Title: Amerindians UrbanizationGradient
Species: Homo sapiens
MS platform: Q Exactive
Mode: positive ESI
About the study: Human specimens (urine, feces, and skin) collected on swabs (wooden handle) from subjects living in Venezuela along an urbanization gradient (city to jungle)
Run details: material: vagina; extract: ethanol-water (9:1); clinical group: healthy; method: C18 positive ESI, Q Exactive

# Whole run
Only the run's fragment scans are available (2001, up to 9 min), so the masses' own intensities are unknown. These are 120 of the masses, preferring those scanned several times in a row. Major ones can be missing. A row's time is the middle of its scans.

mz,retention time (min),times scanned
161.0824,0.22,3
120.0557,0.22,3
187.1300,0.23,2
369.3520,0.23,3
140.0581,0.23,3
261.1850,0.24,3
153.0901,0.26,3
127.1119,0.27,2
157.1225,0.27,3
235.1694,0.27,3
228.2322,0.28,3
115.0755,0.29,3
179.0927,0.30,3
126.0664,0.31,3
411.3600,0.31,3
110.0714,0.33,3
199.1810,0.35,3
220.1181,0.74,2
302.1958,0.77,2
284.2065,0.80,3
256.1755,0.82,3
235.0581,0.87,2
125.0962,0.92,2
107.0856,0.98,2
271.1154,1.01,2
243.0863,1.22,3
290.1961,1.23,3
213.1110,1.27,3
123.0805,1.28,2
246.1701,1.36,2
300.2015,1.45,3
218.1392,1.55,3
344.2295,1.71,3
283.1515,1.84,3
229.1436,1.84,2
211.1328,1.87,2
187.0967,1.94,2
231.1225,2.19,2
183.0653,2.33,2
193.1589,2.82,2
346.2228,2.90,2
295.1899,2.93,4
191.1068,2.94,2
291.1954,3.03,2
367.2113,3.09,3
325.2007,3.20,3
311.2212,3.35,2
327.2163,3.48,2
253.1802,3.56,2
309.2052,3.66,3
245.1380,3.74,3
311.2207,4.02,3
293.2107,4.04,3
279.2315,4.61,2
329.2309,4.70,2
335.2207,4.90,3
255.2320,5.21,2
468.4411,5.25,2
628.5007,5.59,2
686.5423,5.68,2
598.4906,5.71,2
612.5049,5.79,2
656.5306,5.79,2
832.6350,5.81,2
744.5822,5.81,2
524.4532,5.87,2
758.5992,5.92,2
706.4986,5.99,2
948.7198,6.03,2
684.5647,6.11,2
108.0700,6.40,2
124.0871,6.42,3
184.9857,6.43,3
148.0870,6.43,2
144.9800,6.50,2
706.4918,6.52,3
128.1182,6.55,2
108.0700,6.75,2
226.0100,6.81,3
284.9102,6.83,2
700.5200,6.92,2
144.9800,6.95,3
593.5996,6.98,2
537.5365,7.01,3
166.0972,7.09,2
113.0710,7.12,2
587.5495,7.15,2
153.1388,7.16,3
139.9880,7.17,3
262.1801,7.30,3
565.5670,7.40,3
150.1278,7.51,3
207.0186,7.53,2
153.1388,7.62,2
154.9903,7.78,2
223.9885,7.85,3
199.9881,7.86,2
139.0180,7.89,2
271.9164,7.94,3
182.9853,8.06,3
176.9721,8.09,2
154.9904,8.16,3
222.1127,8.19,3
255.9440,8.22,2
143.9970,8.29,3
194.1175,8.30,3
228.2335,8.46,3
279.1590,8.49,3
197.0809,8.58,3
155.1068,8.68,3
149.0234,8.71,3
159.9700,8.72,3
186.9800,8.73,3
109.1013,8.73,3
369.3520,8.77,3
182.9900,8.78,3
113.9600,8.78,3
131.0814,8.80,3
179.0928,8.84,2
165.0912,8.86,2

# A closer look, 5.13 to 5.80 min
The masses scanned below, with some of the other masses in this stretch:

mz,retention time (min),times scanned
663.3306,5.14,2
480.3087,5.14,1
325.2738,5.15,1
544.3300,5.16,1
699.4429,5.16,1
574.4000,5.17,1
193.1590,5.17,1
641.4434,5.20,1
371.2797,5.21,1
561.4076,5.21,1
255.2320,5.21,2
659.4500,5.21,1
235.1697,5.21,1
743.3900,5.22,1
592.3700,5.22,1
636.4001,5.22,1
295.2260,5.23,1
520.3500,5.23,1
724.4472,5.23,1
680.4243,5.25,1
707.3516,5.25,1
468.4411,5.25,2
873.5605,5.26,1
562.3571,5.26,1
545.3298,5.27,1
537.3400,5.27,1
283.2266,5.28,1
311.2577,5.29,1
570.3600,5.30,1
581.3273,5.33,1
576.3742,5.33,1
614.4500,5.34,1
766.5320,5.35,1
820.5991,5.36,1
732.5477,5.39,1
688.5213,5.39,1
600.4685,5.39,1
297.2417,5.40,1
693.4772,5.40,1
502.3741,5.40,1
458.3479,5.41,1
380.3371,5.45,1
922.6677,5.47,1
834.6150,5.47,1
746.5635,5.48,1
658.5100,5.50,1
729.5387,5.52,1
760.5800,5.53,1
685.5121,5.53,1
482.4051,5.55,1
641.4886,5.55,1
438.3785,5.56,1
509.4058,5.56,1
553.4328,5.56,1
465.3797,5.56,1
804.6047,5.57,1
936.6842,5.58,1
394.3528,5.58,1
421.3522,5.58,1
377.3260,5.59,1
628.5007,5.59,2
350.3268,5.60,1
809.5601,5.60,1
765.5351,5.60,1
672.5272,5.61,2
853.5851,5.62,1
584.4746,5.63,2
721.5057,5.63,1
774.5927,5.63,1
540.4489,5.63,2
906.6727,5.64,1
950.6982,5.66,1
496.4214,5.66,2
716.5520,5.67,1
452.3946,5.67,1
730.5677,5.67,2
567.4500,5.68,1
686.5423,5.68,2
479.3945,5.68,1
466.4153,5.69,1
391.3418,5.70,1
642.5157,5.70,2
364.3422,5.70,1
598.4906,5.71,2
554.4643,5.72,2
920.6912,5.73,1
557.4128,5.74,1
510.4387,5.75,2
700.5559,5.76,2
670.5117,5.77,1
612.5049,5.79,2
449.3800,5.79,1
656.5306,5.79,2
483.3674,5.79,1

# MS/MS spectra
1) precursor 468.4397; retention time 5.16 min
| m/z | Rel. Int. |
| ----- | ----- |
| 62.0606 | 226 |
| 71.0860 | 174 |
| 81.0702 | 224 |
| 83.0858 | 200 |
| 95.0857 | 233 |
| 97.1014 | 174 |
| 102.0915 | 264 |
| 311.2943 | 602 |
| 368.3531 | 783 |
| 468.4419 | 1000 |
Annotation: Likely formula C29H57NO3 ([M+H]+, ion C29H58NO3+). A better scan would help confirm this.
Possible structures for C29H57NO3 [M+H]+ (probability): CCCCCCCCCCCCCCCCCC(=O)OCCN1C(C)(C)CC(O)CC1(C)C, p=0.39; something else, p=0.61
Peak formulas, by exact mass: 62.0606 C2H8NO+; 71.0860 C5H11+; 81.0702 C6H9+; 83.0858 C6H11+; 95.0857 C7H11+; 97.1014 C7H13+; 102.0915 C5H12NO+; 311.2943 C20H39O2+; 368.3531 C23H46NO2+; 468.4419 C29H58NO3+ (precursor)

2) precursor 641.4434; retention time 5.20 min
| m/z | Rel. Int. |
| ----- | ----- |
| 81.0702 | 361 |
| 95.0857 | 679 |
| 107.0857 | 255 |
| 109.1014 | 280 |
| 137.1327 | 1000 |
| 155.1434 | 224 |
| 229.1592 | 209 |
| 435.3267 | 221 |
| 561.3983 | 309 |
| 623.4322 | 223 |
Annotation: Best ion formula, uncertain: C39H61O7+. This ion alone may not settle the call.
Peak formulas, by exact mass: 81.0702 C6H9+; 95.0857 C7H11+; 107.0857 C8H11+; 109.1014 C8H13+; 137.1327 C10H17+; 155.1434 C10H19O+; 229.1592 C16H21O+; 435.3267 C30H43O2+; 623.4322 C39H59O6+ (loss of H2O)

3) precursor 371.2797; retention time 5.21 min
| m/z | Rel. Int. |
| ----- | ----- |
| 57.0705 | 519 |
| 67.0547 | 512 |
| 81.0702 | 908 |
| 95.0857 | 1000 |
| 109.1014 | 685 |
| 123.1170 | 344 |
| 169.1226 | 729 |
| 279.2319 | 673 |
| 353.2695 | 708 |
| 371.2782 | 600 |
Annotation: A weak lead: MG 18:2;O, C21H38O5, [M+H]+.
Peak formulas, by exact mass: 57.0705 C4H9+; 67.0547 C5H7+; 81.0702 C6H9+; 95.0857 C7H11+; 109.1014 C8H13+; 123.1170 C9H15+; 169.1226 C10H17O2+; 279.2319 C18H31O2+ (loss of C3H8O3); 353.2695 C21H37O4+ (loss of H2O); 371.2782 C21H39O5+ (precursor)

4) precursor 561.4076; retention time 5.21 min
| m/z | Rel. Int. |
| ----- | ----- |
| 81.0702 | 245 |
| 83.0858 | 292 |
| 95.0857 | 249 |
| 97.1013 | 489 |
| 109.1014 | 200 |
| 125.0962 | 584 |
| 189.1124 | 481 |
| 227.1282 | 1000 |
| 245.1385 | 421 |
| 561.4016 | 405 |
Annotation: Fragments with one fitting formula: 109.1014 C8H13+, 97.1013 C7H13+, 95.0857 C7H11+, 83.0858 C6H11+, 81.0702 C6H9+. No formula scored well. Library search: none.

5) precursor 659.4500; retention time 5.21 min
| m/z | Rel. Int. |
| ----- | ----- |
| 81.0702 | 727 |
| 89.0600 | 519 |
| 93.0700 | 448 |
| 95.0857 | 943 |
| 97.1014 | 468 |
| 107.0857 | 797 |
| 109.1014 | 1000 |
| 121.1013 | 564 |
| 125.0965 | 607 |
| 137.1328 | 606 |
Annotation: Fragments with one fitting formula: 137.1328 C10H17+, 109.1014 C8H13+, 107.0857 C8H11+, 97.1014 C7H13+, 95.0857 C7H11+, 93.0700 C7H9+, 89.0600 C4H9O2+, 81.0702 C6H9+. Often a marker: 89.0600 (polyethylene glycol unit); isomers are possible. Formula candidates: C39H63O8+, score 0.19; C37H64NaO8+, score 0.10. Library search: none.

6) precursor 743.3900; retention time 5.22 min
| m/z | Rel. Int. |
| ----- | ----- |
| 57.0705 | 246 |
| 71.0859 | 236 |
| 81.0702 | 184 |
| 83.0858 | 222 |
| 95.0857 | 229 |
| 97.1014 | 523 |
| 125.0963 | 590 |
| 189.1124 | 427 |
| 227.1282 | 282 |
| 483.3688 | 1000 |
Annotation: Fragments with one fitting formula: 97.1014 C7H13+, 95.0857 C7H11+, 83.0858 C6H11+, 81.0702 C6H9+, 71.0859 C5H11+, 57.0705 C4H9+. Formula candidates: C30H63O20+, score 0.18. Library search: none.

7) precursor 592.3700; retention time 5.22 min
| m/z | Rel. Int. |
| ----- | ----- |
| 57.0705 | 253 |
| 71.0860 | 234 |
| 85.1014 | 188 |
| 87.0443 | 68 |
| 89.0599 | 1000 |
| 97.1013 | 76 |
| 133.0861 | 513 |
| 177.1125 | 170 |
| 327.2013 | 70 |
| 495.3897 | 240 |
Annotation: [M+NH4]+ of C26H54O11S; a weak lead is CCCCCCCCCCCCOCCOCCOCCOCCOCCOCCOCCOS(=O)(=O)O or something close to it.
Peak formulas, by exact mass: 57.0705 C4H9+; 71.0860 C5H11+; 85.1014 C6H13+; 87.0443 C4H7O2+; 89.0599 C4H9O2+; 97.1013 C7H13+; 133.0861 C6H13O3+; 177.1125 C8H17O4+; 327.2013 C14H31O8+; 495.3897 C26H55O8+ (loss of H3NO3S)

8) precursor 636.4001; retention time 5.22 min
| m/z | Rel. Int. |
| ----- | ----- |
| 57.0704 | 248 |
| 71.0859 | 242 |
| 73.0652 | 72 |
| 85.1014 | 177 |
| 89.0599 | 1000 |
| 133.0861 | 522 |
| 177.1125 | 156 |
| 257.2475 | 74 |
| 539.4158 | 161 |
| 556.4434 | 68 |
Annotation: Likely formula C28H58O12S ([M+NH4]+, ion C28H62NO12S+). Likely class: Organic sulfuric acids and derivatives.
Possible structures for C28H58O12S [M+NH4]+ (probability): CCCCCCCCCCCCOCCOCCOCCOCCOCCOCCOCCOCCOS(=O)(=O)O, p=0.50; something else, p=0.50
Peak formulas, by exact mass: 57.0704 C4H9+; 71.0859 C5H11+; 73.0652 C4H9O+; 85.1014 C6H13+; 89.0599 C4H9O2+; 133.0861 C6H13O3+; 177.1125 C8H17O4+; 257.2475 C16H33O2+; 539.4158 C28H59O9+ (loss of H3NO3S)

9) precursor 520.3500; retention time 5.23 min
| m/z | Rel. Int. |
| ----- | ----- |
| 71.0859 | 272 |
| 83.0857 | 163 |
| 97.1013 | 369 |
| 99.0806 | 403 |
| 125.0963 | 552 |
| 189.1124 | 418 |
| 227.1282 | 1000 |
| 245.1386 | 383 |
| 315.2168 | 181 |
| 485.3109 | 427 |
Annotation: Likely formula C26H46O9 ([M+NH4]+, ion C26H50NO9+).
Peak formulas, by exact mass: 71.0859 C5H11+; 83.0857 C6H11+; 97.1013 C7H13+; 99.0806 C6H11O+; 189.1124 C9H17O4+; 227.1282 C12H19O4+; 245.1386 C12H21O5+; 315.2168 C17H31O5+; 485.3109 C26H45O8+ (loss of H2O + NH3)

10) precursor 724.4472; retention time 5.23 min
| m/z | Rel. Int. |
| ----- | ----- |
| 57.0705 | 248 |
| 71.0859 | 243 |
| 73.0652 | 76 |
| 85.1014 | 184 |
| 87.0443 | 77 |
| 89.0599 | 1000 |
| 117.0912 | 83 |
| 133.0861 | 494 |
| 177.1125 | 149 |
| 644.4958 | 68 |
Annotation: [M+NH4]+ of C32H66O14S; a weak lead is CCCCCCCCCCCCOCCOCCOCCOCCOCCOCCOCCOCCOCCOCCOS(=O)(=O)O or something close to it.
Peak formulas, by exact mass: 57.0705 C4H9+; 71.0859 C5H11+; 73.0652 C4H9O+; 85.1014 C6H13+; 87.0443 C4H7O2+; 89.0599 C4H9O2+; 117.0912 C6H13O2+; 133.0861 C6H13O3+; 177.1125 C8H17O4+

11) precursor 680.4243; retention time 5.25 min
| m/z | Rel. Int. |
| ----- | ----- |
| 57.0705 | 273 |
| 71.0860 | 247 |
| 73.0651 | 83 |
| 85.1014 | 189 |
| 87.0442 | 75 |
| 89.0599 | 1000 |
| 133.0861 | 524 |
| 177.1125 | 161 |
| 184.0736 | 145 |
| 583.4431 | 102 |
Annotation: [M+NH4]+ of C30H62O13S; a weak lead is CCCCCCCCCCCCOCCOCCOCCOCCOCCOCCOCCOCCOCCOS(=O)(=O)O or something close to it.
Peak formulas, by exact mass: 57.0705 C4H9+; 71.0860 C5H11+; 73.0651 C4H9O+; 85.1014 C6H13+; 87.0442 C4H7O2+; 89.0599 C4H9O2+; 133.0861 C6H13O3+; 177.1125 C8H17O4+; 583.4431 C30H63O10+ (loss of H3NO3S)

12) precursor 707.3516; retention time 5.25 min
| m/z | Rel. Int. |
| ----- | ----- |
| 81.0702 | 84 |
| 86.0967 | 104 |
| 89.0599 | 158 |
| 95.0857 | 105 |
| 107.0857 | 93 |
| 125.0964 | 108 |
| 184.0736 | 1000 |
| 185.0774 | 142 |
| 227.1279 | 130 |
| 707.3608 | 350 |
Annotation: Fragments with one fitting formula: 107.0857 C8H11+, 95.0857 C7H11+, 89.0599 C4H9O2+, 86.0967 C5H12N+, 81.0702 C6H9+. Often a marker: 89.0599 (polyethylene glycol unit); isomers are possible. No formula scored well. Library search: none.

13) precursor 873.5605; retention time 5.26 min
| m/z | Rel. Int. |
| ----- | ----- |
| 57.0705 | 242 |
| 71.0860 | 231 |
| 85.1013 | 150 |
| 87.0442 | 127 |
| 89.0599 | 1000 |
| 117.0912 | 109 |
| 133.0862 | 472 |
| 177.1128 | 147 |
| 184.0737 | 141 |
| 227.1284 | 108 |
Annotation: Fragments with one fitting formula: 133.0862 C6H13O3+, 117.0912 C6H13O2+, 89.0599 C4H9O2+, 87.0442 C4H7O2+, 85.1013 C6H13+, 71.0860 C5H11+, 57.0705 C4H9+. Often a marker: 133.0862 (polyethylene glycol unit), 89.0599 (polyethylene glycol unit); isomers are possible. No formula scored well. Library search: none.

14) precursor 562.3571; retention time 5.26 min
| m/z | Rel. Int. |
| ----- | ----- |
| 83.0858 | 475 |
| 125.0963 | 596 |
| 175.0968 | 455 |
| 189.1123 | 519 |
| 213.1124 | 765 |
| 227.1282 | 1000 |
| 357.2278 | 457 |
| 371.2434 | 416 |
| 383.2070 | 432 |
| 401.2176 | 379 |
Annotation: Best ion formula, uncertain: C28H52NO10+.
Peak formulas, by exact mass: 83.0858 C6H11+; 175.0968 C8H15O4+; 189.1123 C9H17O4+; 213.1124 C11H17O4+; 227.1282 C12H19O4+; 357.2278 C19H33O6+; 371.2434 C20H35O6+; 401.2176 C20H33O8+

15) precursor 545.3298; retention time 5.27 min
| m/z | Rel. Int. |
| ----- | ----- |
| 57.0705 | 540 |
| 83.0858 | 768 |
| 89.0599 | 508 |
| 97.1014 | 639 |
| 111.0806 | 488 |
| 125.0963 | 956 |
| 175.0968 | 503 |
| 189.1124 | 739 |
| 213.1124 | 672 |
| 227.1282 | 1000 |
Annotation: Best ion formula, uncertain: C28H49O10+.
Peak formulas, by exact mass: 57.0705 C4H9+; 83.0858 C6H11+; 89.0599 C4H9O2+; 97.1014 C7H13+; 111.0806 C7H11O+; 175.0968 C8H15O4+; 189.1124 C9H17O4+; 213.1124 C11H17O4+; 227.1282 C12H19O4+

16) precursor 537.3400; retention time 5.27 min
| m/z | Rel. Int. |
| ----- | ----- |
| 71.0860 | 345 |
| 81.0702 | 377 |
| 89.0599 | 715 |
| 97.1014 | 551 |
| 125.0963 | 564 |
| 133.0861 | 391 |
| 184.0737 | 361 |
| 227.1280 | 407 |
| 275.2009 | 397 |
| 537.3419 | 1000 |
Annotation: Formula candidates: C30H49O8+, score 0.54; C25H49N2O10+, score 0.20; C28H50NaO8+, score 0.15. If right, neutral C30H48O8, [M+H]+. Assuming C30H49O8+: peaks explained: 275.2009 C18H27O2+, 227.1280 C12H19O4+, 97.1014 C7H13+, 81.0702 C6H9+, 71.0860 C5H11+. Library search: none.

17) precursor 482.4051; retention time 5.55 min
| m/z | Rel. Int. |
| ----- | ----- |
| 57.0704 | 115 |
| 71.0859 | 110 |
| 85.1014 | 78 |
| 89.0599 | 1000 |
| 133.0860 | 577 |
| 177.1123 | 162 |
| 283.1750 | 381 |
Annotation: Likely formula C25H52O7 ([M+NH4]+, ion C25H56NO7+). Likely class: Organooxygen compounds.
Possible structures for C25H52O7 [M+NH4]+ (probability): CCCCCCCCCCCCCOCCOCCOCCOCCOCCOCCO, p=0.27; CCCCCCCCCCCC(C)OCCOCCOCCOCCOCCOCCO (in silico), p=0.08; something else, p=0.65
Peak formulas, by exact mass: 57.0704 C4H9+; 71.0859 C5H11+; 85.1014 C6H13+; 283.1750 C12H27O7+

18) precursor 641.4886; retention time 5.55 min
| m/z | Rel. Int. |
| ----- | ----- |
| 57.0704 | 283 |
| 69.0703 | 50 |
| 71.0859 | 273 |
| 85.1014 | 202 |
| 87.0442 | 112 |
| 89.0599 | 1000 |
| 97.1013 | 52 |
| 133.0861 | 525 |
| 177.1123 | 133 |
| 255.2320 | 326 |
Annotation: Fragments with one fitting formula: 133.0861 C6H13O3+, 97.1013 C7H13+, 89.0599 C4H9O2+, 87.0442 C4H7O2+, 85.1014 C6H13+, 71.0859 C5H11+, 57.0704 C4H9+. Often a marker: 133.0861 (polyethylene glycol unit), 89.0599 (polyethylene glycol unit); isomers are possible. No formula scored well. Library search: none.

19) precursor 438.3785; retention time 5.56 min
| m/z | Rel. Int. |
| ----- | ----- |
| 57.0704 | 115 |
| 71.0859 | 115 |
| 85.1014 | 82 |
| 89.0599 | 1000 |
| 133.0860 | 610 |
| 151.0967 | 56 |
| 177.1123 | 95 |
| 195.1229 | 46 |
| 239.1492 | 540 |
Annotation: Likely formula C23H48O6 ([M+NH4]+, ion C23H52NO6+).
Possible structures for C23H48O6 [M+NH4]+ (probability): 2-[2-[2-[2-(2-tridecoxyethoxy)ethoxy]ethoxy]ethoxy]ethanol, CCCCCCCCCCCCCOCCOCCOCCOCCOCCO, p=0.13; CCCCCCCCCCCC(C)OCCOCCOCCOCCOCCO (in silico), p=0.08; CCCCCCCC(CCCCC)OCCOCCOCCOCCOCCO, p=0.03; something else, p=0.76
Peak formulas, by exact mass: 57.0704 C4H9+; 71.0859 C5H11+; 85.1014 C6H13+; 151.0967 C6H15O4+; 195.1229 C8H19O5+; 239.1492 C10H23O6+

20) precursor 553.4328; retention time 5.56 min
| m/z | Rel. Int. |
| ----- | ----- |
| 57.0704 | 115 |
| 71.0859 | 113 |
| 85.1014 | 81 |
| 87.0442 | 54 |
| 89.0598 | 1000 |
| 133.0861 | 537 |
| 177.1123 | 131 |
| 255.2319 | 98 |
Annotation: Likely formula C29H60O9 ([M+H]+, ion C29H61O9+).
Possible structures for C29H60O9 [M+H]+ (probability): CCCCCCCCCCCC(C)OCCOCCOCCOCCOCCOCCOCCOCCO, p=0.14; CCCCCCCCCCCCCOCCOCCOCCOCCOCCOCCOCCOCCO, p=0.11; something else, p=0.75
Peak formulas, by exact mass: 57.0704 C4H9+; 71.0859 C5H11+; 85.1014 C6H13+; 87.0442 C4H7O2+; 89.0598 C4H9O2+; 133.0861 C6H13O3+; 177.1123 C8H17O4+; 255.2319 C16H31O2+

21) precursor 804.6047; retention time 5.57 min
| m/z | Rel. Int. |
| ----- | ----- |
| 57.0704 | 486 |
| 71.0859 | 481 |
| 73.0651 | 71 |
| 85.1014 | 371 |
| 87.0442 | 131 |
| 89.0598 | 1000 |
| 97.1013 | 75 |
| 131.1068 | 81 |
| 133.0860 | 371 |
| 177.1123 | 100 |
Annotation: [M+NH4]+ of C40H82O14; a weak lead is CCCCCCCCCCCCCCOCCOCCOCCOCCOCCOCCOCCOCCOCCOCCOCCOCCOCCO or something close to it.
Peak formulas, by exact mass: 57.0704 C4H9+; 71.0859 C5H11+; 73.0651 C4H9O+; 85.1014 C6H13+; 87.0442 C4H7O2+; 89.0598 C4H9O2+; 97.1013 C7H13+; 131.1068 C7H15O2+; 133.0860 C6H13O3+; 177.1123 C8H17O4+

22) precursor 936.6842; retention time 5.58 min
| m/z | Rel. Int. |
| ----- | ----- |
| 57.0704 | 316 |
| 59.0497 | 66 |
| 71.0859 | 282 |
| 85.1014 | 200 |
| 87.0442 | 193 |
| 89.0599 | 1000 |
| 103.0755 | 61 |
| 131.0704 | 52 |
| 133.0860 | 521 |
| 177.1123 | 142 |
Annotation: [M+NH4]+ of C46H94O17; a weak lead is CCCCCCCCCCCCCCOCCOCCOCCOCCOCCOCCOCCOCCOCCOCCOCCOCCOCCOCCOCCOCCO or something close to it.
Possible structures for C46H94O17 [M+NH4]+ (probability): CCCCCCCCCCCCCCOCCOCCOCCOCCOCCOCCOCCOCCOCCOCCOCCOCCOCCOCCOCCOCCO, p=0.41; something else, p=0.59
Peak formulas, by exact mass: 57.0704 C4H9+; 59.0497 C3H7O+; 71.0859 C5H11+; 85.1014 C6H13+; 87.0442 C4H7O2+; 89.0599 C4H9O2+; 103.0755 C5H11O2+; 131.0704 C6H11O3+; 133.0860 C6H13O3+; 177.1123 C8H17O4+

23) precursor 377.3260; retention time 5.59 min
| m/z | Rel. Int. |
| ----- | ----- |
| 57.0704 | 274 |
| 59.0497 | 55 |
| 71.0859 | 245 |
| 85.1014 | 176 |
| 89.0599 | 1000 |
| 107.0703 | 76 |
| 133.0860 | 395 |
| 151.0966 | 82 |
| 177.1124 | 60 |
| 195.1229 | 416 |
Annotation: [M+H]+ of C21H44O5; a weak lead is 2-[2-[2-(2-tridecoxyethoxy)ethoxy]ethoxy]ethanol, CCCCCCCCCCCCCOCCOCCOCCOCCO or something close to it. Likely class: Organooxygen compounds.
Peak formulas, by exact mass: 57.0704 C4H9+; 59.0497 C3H7O+; 71.0859 C5H11+; 85.1014 C6H13+; 107.0703 C4H11O3+; 151.0966 C6H15O4+; 195.1229 C8H19O5+

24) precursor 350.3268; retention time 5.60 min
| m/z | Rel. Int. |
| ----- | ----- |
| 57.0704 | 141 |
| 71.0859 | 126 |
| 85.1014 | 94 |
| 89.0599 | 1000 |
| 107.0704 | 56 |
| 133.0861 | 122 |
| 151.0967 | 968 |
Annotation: [M+NH4]+ of C19H40O4; a weak lead is 2-[2-(2-tridecoxyethoxy)ethoxy]ethanol, CCCCCCCCCCCCCOCCOCCOCCO or something close to it. Likely class: Organooxygen compounds.
Peak formulas, by exact mass: 57.0704 C4H9+; 71.0859 C5H11+; 85.1014 C6H13+; 107.0704 C4H11O3+; 151.0967 C6H15O4+

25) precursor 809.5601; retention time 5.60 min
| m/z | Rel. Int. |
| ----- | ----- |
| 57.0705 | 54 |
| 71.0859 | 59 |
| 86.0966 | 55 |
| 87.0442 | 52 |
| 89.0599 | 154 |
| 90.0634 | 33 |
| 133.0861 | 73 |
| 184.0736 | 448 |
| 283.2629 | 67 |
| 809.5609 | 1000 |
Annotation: Elutes with scan 21, and the two masses fit one molecule, C40H82O14, as [M+NH4]+ there and [M+Na]+ here. Without that clue: Fragments with one fitting formula: 133.0861 C6H13O3+, 89.0599 C4H9O2+, 87.0442 C4H7O2+, 86.0966 C5H12N+, 71.0859 C5H11+, 57.0705 C4H9+. Often a marker: 133.0861 (polyethylene glycol unit), 89.0599 (polyethylene glycol unit); isomers are possible. No formula scored well. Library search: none.

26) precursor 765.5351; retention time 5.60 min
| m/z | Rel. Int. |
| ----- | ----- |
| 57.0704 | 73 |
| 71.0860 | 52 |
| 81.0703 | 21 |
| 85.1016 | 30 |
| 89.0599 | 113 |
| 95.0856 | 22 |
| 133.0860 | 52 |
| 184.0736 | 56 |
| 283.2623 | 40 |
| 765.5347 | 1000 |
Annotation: Fragments with one fitting formula: 133.0860 C6H13O3+, 95.0856 C7H11+, 89.0599 C4H9O2+, 85.1016 C6H13+, 81.0703 C6H9+, 71.0860 C5H11+, 57.0704 C4H9+. Often a marker: 133.0860 (polyethylene glycol unit), 89.0599 (polyethylene glycol unit); isomers are possible. No formula scored well. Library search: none.

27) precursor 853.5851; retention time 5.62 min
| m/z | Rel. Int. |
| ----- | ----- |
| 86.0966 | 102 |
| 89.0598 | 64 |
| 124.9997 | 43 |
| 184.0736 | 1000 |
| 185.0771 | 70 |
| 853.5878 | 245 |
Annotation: Fragments with one fitting formula: 89.0598 C4H9O2+, 86.0966 C5H12N+. No formula scored well. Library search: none.

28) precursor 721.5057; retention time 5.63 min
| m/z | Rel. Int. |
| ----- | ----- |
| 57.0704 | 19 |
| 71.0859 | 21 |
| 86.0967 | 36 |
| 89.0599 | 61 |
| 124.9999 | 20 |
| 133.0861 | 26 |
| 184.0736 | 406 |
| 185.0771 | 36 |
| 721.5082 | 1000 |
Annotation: Fragments with one fitting formula: 133.0861 C6H13O3+, 89.0599 C4H9O2+, 86.0967 C5H12N+, 71.0859 C5H11+. Often a marker: 89.0599 (polyethylene glycol unit); isomers are possible. No formula scored well. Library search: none.

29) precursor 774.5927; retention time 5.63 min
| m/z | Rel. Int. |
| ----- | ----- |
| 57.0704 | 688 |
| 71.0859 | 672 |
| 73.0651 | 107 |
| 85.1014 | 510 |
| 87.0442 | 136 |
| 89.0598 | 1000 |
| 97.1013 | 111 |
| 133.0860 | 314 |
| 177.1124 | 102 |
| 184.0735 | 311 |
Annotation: Fragments with one fitting formula: 133.0860 C6H13O3+, 97.1013 C7H13+, 89.0598 C4H9O2+, 87.0442 C4H7O2+, 85.1014 C6H13+, 73.0651 C4H9O+, 71.0859 C5H11+, 57.0704 C4H9+. Often a marker: 133.0860 (polyethylene glycol unit), 89.0598 (polyethylene glycol unit); isomers are possible. No formula scored well. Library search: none.

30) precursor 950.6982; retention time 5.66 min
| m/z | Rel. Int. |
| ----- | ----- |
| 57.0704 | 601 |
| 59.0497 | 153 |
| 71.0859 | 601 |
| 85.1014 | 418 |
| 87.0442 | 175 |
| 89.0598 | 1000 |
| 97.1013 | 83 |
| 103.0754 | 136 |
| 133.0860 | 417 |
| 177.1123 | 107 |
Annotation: Likely formula C47H96O17 ([M+NH4]+, ion C47H100NO17+).
Possible structures for C47H96O17 [M+NH4]+ (probability): CCCCCCCCCCCCCOCCOCCOCCOCCOCCOCCOCCOCCOCCCOCCCOCCOCCOCCOCCOCCOCCO, p=0.06; CCCCCCCCCCCCOCC(C)OCC(C)OCC(C)OCCOCCOCCOCCOCCOCCOCCOCCOCCOCCOCCOCCOCCO (in silico), p=0.04; something else, p=0.90
Peak formulas, by exact mass: 57.0704 C4H9+; 59.0497 C3H7O+; 71.0859 C5H11+; 85.1014 C6H13+; 87.0442 C4H7O2+; 89.0598 C4H9O2+; 97.1013 C7H13+; 103.0754 C5H11O2+; 133.0860 C6H13O3+; 177.1123 C8H17O4+

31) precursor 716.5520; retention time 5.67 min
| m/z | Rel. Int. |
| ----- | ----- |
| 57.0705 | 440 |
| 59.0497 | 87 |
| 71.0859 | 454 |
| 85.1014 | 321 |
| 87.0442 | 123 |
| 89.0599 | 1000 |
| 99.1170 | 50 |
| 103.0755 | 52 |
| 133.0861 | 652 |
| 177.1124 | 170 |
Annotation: [M+NH4]+ of C36H74O12; a weak lead is CCCCCCCCCCCCCCOCCOCCOCCOCCOCCOCCOCCOCCOCCOCCOCCO or something close to it. Likely class: Organooxygen compounds.
Peak formulas, by exact mass: 57.0705 C4H9+; 59.0497 C3H7O+; 71.0859 C5H11+; 85.1014 C6H13+; 87.0442 C4H7O2+; 89.0599 C4H9O2+; 99.1170 C7H15+; 103.0755 C5H11O2+; 133.0861 C6H13O3+; 177.1124 C8H17O4+

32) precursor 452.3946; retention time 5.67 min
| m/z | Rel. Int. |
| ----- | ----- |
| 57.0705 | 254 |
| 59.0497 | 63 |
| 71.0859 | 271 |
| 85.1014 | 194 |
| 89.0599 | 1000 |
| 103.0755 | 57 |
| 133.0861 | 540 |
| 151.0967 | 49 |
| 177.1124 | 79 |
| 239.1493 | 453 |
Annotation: [M+NH4]+ of C24H50O6; probably CCCCCCCCCCCCCCOCCOCCOCCOCCOCCO or a near isomer.
Peak formulas, by exact mass: 57.0705 C4H9+; 59.0497 C3H7O+; 71.0859 C5H11+; 85.1014 C6H13+; 103.0755 C5H11O2+; 151.0967 C6H15O4+; 239.1493 C10H23O6+

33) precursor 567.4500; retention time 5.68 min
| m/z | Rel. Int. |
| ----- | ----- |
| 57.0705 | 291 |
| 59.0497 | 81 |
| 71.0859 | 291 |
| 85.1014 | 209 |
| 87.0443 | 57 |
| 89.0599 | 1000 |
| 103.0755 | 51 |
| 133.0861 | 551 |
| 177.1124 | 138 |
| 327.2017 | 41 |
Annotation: [M+H]+ of C30H62O9; a weak lead is CCCCCCCCCCCCCCOCCOCCOCCOCCOCCOCCOCCOCCO or something close to it. Likely class: Organooxygen compounds.
Peak formulas, by exact mass: 57.0705 C4H9+; 59.0497 C3H7O+; 71.0859 C5H11+; 85.1014 C6H13+; 87.0443 C4H7O2+; 89.0599 C4H9O2+; 103.0755 C5H11O2+; 133.0861 C6H13O3+; 177.1124 C8H17O4+; 327.2017 C14H31O8+

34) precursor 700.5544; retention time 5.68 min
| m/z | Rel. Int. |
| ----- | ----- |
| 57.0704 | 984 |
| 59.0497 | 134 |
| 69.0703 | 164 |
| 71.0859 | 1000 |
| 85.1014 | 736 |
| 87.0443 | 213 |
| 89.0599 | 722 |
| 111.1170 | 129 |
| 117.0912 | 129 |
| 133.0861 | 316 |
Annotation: Likely formula C36H74O11 ([M+NH4]+, ion C36H78NO11+).
Peak formulas, by exact mass: 57.0704 C4H9+; 59.0497 C3H7O+; 69.0703 C5H9+; 71.0859 C5H11+; 85.1014 C6H13+; 87.0443 C4H7O2+; 89.0599 C4H9O2+; 111.1170 C8H15+; 117.0912 C6H13O2+; 133.0861 C6H13O3+

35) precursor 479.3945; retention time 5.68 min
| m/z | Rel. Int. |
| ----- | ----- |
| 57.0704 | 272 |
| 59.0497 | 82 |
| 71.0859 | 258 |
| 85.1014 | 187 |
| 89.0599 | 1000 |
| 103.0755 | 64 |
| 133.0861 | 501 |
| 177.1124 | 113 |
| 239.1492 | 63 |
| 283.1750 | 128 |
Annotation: [M+H]+ of C26H54O7; a weak lead is 3,6,9,12,15,18-Hexaoxadotriacontan-1-ol, CCCCCCCCCCCCCCOCCOCCOCCOCCOCCOCCO or something close to it.
Peak formulas, by exact mass: 57.0704 C4H9+; 59.0497 C3H7O+; 71.0859 C5H11+; 85.1014 C6H13+; 103.0755 C5H11O2+; 239.1492 C10H23O6+; 283.1750 C12H27O7+

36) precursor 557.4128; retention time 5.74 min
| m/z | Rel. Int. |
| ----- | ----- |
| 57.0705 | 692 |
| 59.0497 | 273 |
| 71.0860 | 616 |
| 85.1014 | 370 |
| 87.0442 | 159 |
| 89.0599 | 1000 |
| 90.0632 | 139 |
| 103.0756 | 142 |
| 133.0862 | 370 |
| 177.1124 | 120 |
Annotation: Fragments with one fitting formula: 133.0862 C6H13O3+, 103.0756 C5H11O2+, 89.0599 C4H9O2+, 87.0442 C4H7O2+, 85.1014 C6H13+, 71.0860 C5H11+, 59.0497 C3H7O+, 57.0705 C4H9+. Often a marker: 133.0862 (polyethylene glycol unit), 89.0599 (polyethylene glycol unit); isomers are possible. No formula scored well. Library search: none.

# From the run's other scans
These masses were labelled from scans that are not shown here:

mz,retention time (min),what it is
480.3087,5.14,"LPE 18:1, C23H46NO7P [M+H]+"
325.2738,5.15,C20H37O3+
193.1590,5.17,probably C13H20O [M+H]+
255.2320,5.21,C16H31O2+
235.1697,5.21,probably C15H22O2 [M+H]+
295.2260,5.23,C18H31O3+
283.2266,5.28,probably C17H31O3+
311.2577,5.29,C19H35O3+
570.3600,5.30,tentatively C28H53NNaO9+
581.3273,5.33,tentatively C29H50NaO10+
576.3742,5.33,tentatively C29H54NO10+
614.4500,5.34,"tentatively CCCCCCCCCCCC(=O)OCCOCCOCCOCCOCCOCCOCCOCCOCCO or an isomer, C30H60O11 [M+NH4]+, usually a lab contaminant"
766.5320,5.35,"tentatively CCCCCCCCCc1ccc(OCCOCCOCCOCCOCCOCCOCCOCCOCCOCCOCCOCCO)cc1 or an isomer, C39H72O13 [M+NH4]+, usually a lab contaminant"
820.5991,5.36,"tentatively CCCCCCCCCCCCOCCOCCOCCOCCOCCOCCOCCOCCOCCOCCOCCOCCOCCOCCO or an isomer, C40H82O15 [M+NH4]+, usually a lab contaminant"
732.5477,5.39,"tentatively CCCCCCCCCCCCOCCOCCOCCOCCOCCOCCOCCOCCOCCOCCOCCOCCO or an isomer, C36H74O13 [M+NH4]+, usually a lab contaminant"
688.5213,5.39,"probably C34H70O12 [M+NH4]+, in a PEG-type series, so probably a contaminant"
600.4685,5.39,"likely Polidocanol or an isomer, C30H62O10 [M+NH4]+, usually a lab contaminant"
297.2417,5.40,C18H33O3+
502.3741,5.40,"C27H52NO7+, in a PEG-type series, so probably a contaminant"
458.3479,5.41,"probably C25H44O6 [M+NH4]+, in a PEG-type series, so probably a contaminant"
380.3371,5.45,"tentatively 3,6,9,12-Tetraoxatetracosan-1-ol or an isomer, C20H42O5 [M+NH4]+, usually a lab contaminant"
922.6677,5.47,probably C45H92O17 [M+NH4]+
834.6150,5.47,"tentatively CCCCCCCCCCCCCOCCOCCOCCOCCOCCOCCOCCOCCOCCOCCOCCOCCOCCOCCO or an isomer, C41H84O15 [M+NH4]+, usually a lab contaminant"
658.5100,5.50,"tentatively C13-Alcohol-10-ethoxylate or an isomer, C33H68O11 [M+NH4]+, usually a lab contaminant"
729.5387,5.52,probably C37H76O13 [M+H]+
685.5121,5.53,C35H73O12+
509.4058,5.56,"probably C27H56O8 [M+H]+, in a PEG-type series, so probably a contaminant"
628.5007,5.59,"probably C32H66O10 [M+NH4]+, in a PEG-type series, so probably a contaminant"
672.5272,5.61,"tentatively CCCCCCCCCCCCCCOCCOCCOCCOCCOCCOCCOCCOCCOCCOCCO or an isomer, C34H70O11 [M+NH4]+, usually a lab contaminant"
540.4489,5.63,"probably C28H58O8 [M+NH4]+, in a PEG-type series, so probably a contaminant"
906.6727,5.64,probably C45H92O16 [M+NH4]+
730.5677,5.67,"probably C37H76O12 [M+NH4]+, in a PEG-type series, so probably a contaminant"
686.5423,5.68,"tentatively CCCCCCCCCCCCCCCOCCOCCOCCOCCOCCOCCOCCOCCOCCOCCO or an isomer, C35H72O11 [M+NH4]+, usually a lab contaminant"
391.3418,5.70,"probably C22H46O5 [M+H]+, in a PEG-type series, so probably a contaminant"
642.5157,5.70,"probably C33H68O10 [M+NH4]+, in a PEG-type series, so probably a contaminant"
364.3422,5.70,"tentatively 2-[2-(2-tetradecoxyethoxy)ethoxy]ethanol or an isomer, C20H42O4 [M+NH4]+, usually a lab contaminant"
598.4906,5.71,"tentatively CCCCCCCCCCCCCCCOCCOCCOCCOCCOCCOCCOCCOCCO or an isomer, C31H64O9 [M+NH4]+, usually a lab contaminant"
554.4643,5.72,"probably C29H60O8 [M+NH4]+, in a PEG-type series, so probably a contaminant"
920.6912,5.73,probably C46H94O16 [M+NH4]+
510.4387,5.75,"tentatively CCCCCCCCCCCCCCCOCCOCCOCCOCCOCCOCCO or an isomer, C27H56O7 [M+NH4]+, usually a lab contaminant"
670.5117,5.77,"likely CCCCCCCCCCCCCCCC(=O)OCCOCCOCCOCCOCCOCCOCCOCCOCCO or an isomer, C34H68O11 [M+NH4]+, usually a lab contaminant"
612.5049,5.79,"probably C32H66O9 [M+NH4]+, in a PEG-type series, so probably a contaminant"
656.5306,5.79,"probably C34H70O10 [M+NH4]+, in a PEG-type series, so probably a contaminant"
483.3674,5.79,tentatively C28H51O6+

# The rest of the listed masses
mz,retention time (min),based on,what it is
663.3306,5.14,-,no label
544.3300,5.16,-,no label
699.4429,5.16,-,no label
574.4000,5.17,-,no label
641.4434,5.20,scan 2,tentatively C39H61O7+
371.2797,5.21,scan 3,"tentatively MG 18:2;O, C21H38O5 [M+H]+"
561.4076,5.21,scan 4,no label
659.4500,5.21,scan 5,no label
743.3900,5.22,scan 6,no label
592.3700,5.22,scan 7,"tentatively CCCCCCCCCCCCOCCOCCOCCOCCOCCOCCOCCOS(=O)(=O)O or an isomer, C26H54O11S [M+NH4]+, usually a lab contaminant"
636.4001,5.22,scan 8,probably C28H58O12S [M+NH4]+
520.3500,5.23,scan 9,probably C26H46O9 [M+NH4]+
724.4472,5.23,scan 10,"tentatively CCCCCCCCCCCCOCCOCCOCCOCCOCCOCCOCCOCCOCCOCCOS(=O)(=O)O or an isomer, C32H66O14S [M+NH4]+, usually a lab contaminant"
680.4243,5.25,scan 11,"tentatively CCCCCCCCCCCCOCCOCCOCCOCCOCCOCCOCCOCCOCCOS(=O)(=O)O or an isomer, C30H62O13S [M+NH4]+, usually a lab contaminant"
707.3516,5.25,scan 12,no label
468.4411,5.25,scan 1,probably C29H57NO3 [M+H]+
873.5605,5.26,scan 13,no label
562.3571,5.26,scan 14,tentatively C28H52NO10+
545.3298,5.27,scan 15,tentatively C28H49O10+
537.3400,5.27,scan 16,no label
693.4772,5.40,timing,"probably [M+Na]+ of the molecule that gives 688.5213 (C34H70O12), in a PEG-type series, so probably a contaminant"
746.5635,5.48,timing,probably [M+NH4]+ of the molecule that gives 729.5387 (C37H76O13)
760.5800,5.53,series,"likely an ethoxylated polymer, in a series with steps of C2H4O"
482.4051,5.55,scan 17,"probably C25H52O7 [M+NH4]+, in a PEG-type series, so probably a contaminant"
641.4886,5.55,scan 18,no label
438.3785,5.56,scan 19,"probably C23H48O6 [M+NH4]+, in a PEG-type series, so probably a contaminant"
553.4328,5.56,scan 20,"probably C29H60O9 [M+H]+, in a PEG-type series, so probably a contaminant"
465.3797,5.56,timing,"probably [M+H]+ of the molecule that gives 482.4051 (C25H52O7), in a PEG-type series, so probably a contaminant"
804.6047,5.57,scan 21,"tentatively CCCCCCCCCCCCCCOCCOCCOCCOCCOCCOCCOCCOCCOCCOCCOCCOCCOCCO or an isomer, C40H82O14 [M+NH4]+, usually a lab contaminant"
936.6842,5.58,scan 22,"tentatively CCCCCCCCCCCCCCOCCOCCOCCOCCOCCOCCOCCOCCOCCOCCOCCOCCOCCOCCOCCOCCO or an isomer, C46H94O17 [M+NH4]+, usually a lab contaminant"
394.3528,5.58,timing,"probably [M+NH4]+ of the molecule that gives 377.3260 (C21H44O5), usually a lab contaminant"
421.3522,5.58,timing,"probably [M+H]+ of the molecule that gives 438.3785 (C23H48O6), in a PEG-type series, so probably a contaminant"
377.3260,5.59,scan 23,"tentatively 2-[2-[2-(2-tridecoxyethoxy)ethoxy]ethoxy]ethanol or an isomer, C21H44O5 [M+H]+, usually a lab contaminant"
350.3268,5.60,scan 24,"tentatively 2-[2-(2-tridecoxyethoxy)ethoxy]ethanol or an isomer, C19H40O4 [M+NH4]+, usually a lab contaminant"
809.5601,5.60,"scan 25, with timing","probably [M+Na]+ of the molecule that gives 804.6047 (C40H82O14), usually a lab contaminant"
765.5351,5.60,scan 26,no label
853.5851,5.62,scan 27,no label
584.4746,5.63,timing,"probably [M+NH4]+ of the molecule that gives 567.4500 (tentatively CCCCCCCCCCCCCCOCCOCCOCCOCCOCCOCCOCCOCCO or an isomer), usually a lab contaminant"
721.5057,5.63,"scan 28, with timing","probably [M+Na]+ of the molecule that gives 716.5520 (C36H74O12), usually a lab contaminant"
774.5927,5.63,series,"likely an ethoxylated polymer, in a series with steps of C2H4O"
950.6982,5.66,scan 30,probably C47H96O17 [M+NH4]+
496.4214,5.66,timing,"probably [M+NH4]+ of the molecule that gives 479.3945 (tentatively 3,6,9,12,15,18-Hexaoxadotriacontan-1-ol or an isomer), usually a lab contaminant"
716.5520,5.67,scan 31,"tentatively CCCCCCCCCCCCCCOCCOCCOCCOCCOCCOCCOCCOCCOCCOCCOCCO or an isomer, C36H74O12 [M+NH4]+, usually a lab contaminant"
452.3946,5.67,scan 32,"likely CCCCCCCCCCCCCCOCCOCCOCCOCCOCCO or an isomer, C24H50O6 [M+NH4]+, usually a lab contaminant"
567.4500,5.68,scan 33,"tentatively CCCCCCCCCCCCCCOCCOCCOCCOCCOCCOCCOCCOCCO or an isomer, C30H62O9 [M+H]+, usually a lab contaminant"
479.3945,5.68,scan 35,"tentatively 3,6,9,12,15,18-Hexaoxadotriacontan-1-ol or an isomer, C26H54O7 [M+H]+, usually a lab contaminant"
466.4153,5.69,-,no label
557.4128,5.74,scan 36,no label
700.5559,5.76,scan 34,"probably C36H74O11 [M+NH4]+, in a PEG-type series, so probably a contaminant"
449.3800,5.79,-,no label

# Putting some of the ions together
- At 5.39 min, 2 masses probably come from one molecule, C34H70O12, in a PEG-type series, so probably a contaminant: 688.5213 [M+NH4]+ and 693.4772 [M+Na]+.
- At 5.52 min, 2 masses probably come from one molecule, C37H76O13: 729.5387 [M+H]+ and 746.5635 [M+NH4]+.
- At 5.55 min, 2 masses probably come from one molecule, C25H52O7, in a PEG-type series, so probably a contaminant: 482.4051 [M+NH4]+ and 465.3797 [M+H]+.
- At 5.56 min, 2 masses probably come from one molecule, C23H48O6, in a PEG-type series, so probably a contaminant: 438.3785 [M+NH4]+ and 421.3522 [M+H]+.
- At 5.57 min, 2 masses probably come from one molecule, tentatively CCCCCCCCCCCCCCOCCOCCOCCOCCOCCOCCOCCOCCOCCOCCOCCOCCOCCO or an isomer (C40H82O14), usually a lab contaminant: 804.6047 [M+NH4]+ and 809.5601 [M+Na]+.
- At 5.59 min, 2 masses probably come from one molecule, tentatively 2-[2-[2-(2-tridecoxyethoxy)ethoxy]ethoxy]ethanol or an isomer (C21H44O5), usually a lab contaminant: 377.3260 [M+H]+ and 394.3528 [M+NH4]+.
- At 5.67 min, 2 masses probably come from one molecule, tentatively CCCCCCCCCCCCCCOCCOCCOCCOCCOCCOCCOCCOCCOCCOCCOCCO or an isomer (C36H74O12), usually a lab contaminant: 716.5520 [M+NH4]+ and 721.5057 [M+Na]+.
- At 5.68 min, 2 masses probably come from one molecule, tentatively CCCCCCCCCCCCCCOCCOCCOCCOCCOCCOCCOCCOCCO or an isomer (C30H62O9), usually a lab contaminant: 567.4500 [M+H]+ and 584.4746 [M+NH4]+.
- At 5.68 min, 2 masses probably come from one molecule, tentatively 3,6,9,12,15,18-Hexaoxadotriacontan-1-ol or an isomer (C26H54O7), usually a lab contaminant: 479.3945 [M+H]+ and 496.4214 [M+NH4]+.